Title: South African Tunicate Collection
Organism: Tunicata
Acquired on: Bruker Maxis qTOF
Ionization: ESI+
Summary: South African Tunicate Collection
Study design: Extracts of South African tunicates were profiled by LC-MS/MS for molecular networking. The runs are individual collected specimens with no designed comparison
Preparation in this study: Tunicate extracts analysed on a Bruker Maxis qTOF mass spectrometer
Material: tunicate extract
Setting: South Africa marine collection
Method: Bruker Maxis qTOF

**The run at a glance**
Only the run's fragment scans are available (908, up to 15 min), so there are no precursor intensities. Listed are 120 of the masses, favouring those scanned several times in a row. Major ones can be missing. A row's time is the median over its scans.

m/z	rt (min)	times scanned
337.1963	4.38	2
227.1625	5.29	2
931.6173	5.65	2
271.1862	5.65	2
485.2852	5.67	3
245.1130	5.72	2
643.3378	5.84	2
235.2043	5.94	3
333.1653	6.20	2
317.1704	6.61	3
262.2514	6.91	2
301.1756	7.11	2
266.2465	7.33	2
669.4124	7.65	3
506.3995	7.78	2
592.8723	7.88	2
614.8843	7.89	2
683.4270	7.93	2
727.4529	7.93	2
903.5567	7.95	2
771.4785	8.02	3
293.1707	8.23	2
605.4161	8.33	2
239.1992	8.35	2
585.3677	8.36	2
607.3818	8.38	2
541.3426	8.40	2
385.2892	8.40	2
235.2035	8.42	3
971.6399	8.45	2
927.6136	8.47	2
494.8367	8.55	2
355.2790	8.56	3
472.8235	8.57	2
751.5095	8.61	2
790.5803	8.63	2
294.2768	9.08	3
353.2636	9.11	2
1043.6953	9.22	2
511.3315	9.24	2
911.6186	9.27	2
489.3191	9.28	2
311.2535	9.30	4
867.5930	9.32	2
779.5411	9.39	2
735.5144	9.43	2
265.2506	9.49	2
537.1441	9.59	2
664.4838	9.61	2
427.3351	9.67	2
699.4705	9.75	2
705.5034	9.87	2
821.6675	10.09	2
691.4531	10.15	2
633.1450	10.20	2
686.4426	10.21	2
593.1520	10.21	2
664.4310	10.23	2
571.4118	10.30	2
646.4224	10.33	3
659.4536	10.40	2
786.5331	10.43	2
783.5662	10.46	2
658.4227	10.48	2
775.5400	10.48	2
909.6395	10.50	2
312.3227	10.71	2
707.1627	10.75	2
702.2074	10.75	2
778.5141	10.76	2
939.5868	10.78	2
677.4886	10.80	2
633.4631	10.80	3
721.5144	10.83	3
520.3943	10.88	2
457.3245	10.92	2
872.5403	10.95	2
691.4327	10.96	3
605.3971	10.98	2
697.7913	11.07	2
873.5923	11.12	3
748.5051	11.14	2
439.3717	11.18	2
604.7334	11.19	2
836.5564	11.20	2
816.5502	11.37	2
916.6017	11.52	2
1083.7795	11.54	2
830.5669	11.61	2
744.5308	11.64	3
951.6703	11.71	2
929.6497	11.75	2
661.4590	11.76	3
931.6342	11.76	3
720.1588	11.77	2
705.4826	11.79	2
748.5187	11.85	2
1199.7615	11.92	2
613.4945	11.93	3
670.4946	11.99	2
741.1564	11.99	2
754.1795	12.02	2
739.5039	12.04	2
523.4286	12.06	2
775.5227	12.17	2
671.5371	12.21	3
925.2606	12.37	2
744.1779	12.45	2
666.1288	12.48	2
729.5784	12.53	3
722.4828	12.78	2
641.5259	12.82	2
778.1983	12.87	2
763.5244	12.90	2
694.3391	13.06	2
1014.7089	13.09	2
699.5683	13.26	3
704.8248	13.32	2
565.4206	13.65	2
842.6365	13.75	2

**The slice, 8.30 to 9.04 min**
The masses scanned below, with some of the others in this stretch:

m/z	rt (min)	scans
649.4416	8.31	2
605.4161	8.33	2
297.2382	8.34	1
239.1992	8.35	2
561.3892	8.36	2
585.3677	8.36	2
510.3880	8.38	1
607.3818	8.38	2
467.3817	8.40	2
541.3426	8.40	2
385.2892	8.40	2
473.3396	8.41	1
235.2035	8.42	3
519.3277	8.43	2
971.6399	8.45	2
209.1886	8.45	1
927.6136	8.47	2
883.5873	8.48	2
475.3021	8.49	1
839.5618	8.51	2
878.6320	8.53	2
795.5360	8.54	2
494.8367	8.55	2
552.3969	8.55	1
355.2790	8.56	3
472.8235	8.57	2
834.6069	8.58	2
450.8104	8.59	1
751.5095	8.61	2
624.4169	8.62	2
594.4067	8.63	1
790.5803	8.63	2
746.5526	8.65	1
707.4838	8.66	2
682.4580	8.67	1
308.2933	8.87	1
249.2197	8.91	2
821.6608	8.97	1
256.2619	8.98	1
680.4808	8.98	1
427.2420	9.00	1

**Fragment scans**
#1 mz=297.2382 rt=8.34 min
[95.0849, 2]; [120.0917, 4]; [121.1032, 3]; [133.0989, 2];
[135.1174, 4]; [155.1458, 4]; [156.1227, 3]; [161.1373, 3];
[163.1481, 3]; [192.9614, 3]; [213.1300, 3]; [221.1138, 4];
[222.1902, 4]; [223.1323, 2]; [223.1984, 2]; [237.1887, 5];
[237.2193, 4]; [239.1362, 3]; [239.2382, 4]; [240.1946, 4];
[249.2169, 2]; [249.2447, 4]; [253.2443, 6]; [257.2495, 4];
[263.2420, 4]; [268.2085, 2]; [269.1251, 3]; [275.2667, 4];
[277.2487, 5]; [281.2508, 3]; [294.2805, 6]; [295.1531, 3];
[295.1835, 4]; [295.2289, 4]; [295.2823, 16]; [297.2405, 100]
Neutral losses: C2H4O2 to 237.2193. Low-mass fragments fit 135.1174 C10H15+.

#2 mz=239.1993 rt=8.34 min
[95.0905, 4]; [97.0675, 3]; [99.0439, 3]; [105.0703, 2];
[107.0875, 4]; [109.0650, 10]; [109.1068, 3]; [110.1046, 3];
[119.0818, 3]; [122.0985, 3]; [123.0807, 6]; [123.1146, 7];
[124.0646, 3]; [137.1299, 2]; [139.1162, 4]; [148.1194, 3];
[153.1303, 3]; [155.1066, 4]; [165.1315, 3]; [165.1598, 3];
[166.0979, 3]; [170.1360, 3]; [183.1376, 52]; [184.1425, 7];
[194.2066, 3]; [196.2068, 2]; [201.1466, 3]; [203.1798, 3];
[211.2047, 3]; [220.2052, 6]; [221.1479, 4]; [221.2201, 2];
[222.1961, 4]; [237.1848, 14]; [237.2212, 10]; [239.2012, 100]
Best ion formula, uncertain: C15H27O2+. (p = 0.55).
Peak assignments:
  99.0439: C5H7O2+ (loss of C10H20)
  105.0703: C8H9+
  109.0650: C7H9O+ (loss of C8H18O)
  123.0807: C8H11O+ (loss of C7H16O)
  155.1066: C9H15O2+ (loss of C6H12)
  183.1376: C11H19O2+ (loss of C4H8)
  203.1798: C15H23+ (loss of 2 H2O)
  211.2047: C14H27O+ (loss of CO)
  239.2012: precursor

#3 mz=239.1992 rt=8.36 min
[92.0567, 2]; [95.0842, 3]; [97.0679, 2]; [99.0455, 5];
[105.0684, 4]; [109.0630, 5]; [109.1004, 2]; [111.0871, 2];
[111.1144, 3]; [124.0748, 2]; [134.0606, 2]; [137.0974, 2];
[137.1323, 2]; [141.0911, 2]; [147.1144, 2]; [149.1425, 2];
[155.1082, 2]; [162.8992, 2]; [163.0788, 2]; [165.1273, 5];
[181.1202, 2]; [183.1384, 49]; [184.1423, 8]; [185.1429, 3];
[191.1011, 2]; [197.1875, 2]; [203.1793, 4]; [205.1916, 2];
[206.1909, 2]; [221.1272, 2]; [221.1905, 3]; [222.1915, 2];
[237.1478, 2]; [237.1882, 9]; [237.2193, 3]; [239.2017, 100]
The ion is C15H27O2+. A better scan would help confirm this. (p = 0.97).
Peak assignments:
  99.0455: C5H7O2+ (loss of C10H20)
  165.1273: C11H17O+ (loss of C4H10O)
  183.1384: C11H19O2+ (loss of C4H8)
  203.1793: C15H23+ (loss of 2 H2O)
  221.1905: C15H25O+ (loss of H2O)
  239.2017: precursor

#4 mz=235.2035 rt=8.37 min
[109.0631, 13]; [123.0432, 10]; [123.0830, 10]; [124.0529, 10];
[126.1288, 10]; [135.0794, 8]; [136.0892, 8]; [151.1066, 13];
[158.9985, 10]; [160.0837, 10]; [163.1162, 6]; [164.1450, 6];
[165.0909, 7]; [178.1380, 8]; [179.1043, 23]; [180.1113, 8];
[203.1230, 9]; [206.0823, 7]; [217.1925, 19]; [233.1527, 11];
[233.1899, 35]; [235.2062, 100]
Best ion formula, uncertain: C16H27O+. A better scan would help confirm this.

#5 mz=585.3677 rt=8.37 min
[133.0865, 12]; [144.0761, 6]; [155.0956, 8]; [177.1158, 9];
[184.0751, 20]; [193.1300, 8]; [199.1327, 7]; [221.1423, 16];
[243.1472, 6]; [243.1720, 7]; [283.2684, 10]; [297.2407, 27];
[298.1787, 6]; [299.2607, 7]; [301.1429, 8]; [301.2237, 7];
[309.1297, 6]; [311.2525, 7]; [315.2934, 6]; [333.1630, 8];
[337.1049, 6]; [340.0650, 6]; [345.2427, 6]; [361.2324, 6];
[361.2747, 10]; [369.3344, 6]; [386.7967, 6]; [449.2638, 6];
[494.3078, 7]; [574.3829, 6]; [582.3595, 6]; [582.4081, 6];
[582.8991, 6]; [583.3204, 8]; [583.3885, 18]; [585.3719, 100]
Neutral losses: C3H9NO2 to 494.3078. Low-mass fragments fit 144.0761 C5H10N3O2+.

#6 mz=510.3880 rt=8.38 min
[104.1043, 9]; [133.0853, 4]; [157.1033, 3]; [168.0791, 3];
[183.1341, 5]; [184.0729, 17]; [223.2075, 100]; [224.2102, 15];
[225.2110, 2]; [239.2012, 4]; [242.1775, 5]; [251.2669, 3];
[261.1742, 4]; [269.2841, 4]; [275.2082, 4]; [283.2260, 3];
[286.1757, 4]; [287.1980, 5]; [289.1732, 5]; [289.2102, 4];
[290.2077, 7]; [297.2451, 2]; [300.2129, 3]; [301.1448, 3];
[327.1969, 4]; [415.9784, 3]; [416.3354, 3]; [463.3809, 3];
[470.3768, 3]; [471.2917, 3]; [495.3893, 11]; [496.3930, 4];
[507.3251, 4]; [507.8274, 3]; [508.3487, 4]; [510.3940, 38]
Ion C26H57NO6P+, likely [M+H]+ of C26H56NO6P; structure open. A better scan would help confirm this. (p = 0.71).
Peak assignments:
  184.0729: C5H15NO4P+
  223.2075: C15H27O+
  239.2012: C15H27O2+
  242.1775: C13H24NO3+
  269.2841: C18H37O+
  510.3940: precursor

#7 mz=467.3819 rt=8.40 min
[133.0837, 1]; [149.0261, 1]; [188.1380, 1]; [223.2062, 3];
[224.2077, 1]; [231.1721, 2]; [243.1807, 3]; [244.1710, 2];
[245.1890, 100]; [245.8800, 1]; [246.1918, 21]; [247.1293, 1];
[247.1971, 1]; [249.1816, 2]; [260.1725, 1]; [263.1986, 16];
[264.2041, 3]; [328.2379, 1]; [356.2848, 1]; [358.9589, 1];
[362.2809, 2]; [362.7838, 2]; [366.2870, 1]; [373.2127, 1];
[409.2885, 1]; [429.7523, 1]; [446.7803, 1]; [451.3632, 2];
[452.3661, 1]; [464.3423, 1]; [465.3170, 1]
Best ion formula, uncertain: C30H52NaO2+. (p = 0.85).
Peak assignments:
  263.1986: C15H28NaO2+

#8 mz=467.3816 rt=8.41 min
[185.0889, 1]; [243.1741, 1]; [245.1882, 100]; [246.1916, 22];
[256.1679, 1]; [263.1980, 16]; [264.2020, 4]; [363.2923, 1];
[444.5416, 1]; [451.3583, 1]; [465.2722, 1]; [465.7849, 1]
Best ion formula, uncertain: C30H52NaO2+. (p = 0.85).
Peak assignments:
  245.1882: C15H26NaO+
  263.1980: C15H28NaO2+

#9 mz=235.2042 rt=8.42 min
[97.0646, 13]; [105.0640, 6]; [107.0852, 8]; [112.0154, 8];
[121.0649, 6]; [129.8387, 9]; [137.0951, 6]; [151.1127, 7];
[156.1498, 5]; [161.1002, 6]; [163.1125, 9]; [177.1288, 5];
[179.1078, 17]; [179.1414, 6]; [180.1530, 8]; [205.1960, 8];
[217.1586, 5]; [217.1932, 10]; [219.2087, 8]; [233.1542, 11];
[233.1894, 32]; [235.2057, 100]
Best ion formula, uncertain: C16H27O+. A better scan would help confirm this.

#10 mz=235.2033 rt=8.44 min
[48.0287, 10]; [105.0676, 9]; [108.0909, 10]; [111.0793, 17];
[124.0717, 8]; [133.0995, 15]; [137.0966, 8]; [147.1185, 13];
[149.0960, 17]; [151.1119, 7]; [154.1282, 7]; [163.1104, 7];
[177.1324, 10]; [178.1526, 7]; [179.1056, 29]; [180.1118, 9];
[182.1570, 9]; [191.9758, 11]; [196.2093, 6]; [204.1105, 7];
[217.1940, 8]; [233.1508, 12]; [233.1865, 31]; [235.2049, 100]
Best ion formula, uncertain: C16H27O+. A better scan would help confirm this.

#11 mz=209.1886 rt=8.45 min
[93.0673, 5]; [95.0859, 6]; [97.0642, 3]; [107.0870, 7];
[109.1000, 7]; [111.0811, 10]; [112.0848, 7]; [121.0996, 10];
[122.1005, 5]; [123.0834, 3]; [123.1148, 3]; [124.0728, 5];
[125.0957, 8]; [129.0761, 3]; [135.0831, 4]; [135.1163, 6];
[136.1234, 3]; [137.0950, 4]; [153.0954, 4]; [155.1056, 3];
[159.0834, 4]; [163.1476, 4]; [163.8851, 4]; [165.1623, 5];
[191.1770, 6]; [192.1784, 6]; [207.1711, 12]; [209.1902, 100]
Best ion formula, uncertain: C14H25O+. A better scan would help confirm this.

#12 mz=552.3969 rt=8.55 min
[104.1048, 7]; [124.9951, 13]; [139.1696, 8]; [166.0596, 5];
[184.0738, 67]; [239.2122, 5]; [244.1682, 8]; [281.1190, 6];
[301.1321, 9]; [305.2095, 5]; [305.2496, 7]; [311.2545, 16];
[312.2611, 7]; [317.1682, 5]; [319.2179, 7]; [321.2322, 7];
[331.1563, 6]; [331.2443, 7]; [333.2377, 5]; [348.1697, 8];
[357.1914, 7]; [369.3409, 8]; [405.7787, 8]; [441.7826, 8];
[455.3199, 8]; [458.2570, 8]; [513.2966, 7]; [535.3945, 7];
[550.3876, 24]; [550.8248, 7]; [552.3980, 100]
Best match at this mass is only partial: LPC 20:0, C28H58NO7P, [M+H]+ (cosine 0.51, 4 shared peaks).

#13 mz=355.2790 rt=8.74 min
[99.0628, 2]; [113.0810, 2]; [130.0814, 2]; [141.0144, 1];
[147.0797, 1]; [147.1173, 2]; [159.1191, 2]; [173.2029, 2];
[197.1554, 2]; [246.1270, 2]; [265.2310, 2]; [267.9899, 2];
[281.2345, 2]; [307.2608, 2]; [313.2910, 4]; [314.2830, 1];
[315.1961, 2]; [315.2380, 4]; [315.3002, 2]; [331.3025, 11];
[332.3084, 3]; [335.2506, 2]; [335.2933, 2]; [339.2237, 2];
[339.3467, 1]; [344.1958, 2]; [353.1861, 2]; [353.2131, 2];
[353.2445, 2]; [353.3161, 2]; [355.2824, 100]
Low-mass fragments fit 173.2029 C10H25N2+, 147.1173 C11H15+.

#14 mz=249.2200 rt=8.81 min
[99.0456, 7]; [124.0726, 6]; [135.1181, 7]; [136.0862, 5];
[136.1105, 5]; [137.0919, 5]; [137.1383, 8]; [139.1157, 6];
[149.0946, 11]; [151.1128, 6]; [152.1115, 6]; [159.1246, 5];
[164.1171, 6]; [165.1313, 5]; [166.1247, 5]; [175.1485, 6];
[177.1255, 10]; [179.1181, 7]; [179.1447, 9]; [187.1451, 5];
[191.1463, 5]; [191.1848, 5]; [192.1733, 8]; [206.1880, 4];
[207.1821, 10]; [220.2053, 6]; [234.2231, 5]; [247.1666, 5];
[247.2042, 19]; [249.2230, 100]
The ion is C17H29O+. A better scan would help confirm this.

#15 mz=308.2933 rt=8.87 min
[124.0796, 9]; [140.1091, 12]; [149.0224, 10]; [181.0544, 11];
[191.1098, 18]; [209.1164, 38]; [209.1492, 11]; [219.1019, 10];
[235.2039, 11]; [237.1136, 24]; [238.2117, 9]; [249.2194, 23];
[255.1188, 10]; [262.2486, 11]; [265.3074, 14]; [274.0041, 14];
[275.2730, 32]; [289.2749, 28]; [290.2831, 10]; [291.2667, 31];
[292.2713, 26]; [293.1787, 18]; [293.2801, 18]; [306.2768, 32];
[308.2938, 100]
Neutral losses: NH3 to 291.2667, H2O to 290.2831, C3H9N to 249.2194.

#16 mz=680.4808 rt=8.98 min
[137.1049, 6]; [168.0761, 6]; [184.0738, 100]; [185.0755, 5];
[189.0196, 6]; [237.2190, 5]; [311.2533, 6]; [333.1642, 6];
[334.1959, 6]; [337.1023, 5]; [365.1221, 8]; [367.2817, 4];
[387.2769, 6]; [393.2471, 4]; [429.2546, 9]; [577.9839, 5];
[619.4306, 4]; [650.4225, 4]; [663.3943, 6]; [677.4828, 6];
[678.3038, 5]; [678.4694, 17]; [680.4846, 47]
Best ion formula, uncertain: C42H67NO4P+. This spectrum alone may not be enough to confirm it. (p = 0.54).
Peak assignments:
  184.0738: C5H15NO4P+
  429.2546: C26H38O3P+
  680.4846: precursor

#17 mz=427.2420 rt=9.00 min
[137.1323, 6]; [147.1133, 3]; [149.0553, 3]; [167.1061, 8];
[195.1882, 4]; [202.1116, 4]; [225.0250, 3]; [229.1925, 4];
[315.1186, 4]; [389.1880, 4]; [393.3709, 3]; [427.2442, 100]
Best ion formula, uncertain: C24H36NaO5+. A better scan would help confirm this.

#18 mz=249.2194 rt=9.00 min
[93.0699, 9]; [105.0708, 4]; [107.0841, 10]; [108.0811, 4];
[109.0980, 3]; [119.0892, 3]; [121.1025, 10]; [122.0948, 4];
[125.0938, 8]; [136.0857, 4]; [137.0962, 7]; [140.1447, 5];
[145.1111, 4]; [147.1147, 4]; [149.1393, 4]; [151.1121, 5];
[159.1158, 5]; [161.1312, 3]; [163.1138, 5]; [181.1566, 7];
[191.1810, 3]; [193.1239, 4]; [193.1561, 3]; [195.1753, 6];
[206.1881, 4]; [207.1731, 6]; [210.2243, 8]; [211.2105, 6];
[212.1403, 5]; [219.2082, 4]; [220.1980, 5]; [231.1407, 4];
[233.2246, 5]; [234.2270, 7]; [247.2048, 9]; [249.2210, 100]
Best ion formula, uncertain: C17H29O+. A better scan would help confirm this.

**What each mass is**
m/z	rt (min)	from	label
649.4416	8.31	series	probably an ethoxylated polymer, in a series 44.026 Da apart in neutral mass
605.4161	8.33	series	probably an ethoxylated polymer, in a series 44.026 Da apart in neutral mass
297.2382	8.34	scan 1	not assigned
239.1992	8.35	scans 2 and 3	tentatively C15H27O2+
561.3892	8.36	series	probably an ethoxylated polymer, in a series 44.026 Da apart in neutral mass
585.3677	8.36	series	probably an ethoxylated polymer, in a series 44.026 Da apart in neutral mass
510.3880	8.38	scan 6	probably C26H56NO6P [M+H]+
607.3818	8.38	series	probably an ethoxylated polymer, in a series 44.026 Da apart in neutral mass
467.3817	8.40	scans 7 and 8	tentatively C30H52NaO2+
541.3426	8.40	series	probably an ethoxylated polymer, in a series 44.026 Da apart in neutral mass
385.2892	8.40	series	probably an ethoxylated polymer, in a series 44.026 Da apart in neutral mass
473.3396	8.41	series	probably an ethoxylated polymer, in a series 44.026 Da apart in neutral mass
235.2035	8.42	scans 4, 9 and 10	tentatively C16H27O+
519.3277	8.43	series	probably an ethoxylated polymer, in a series 44.026 Da apart in neutral mass
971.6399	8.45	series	probably an ethoxylated polymer, in a series 44.026 Da apart in neutral mass
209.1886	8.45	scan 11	tentatively C14H25O+
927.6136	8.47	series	probably an ethoxylated polymer, in a series 44.026 Da apart in neutral mass
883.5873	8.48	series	probably an ethoxylated polymer, in a series 44.026 Da apart in neutral mass
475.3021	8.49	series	probably an ethoxylated polymer, in a series 44.026 Da apart in neutral mass
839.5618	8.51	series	probably an ethoxylated polymer, in a series 44.026 Da apart in neutral mass
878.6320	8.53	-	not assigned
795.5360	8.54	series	probably an ethoxylated polymer, in a series 44.026 Da apart in neutral mass
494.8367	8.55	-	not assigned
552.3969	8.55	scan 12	not assigned
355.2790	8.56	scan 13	not assigned
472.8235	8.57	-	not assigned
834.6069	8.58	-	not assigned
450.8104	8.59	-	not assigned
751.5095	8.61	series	probably an ethoxylated polymer, in a series 44.026 Da apart in neutral mass
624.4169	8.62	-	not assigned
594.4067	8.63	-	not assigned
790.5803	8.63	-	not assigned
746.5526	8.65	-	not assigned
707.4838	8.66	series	probably an ethoxylated polymer, in a series 44.026 Da apart in neutral mass
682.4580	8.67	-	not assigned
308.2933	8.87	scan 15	not assigned
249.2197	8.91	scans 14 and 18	probably C17H29O+
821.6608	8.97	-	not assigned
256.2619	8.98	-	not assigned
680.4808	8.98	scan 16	tentatively C42H67NO4P+
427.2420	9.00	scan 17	tentatively C24H36NaO5+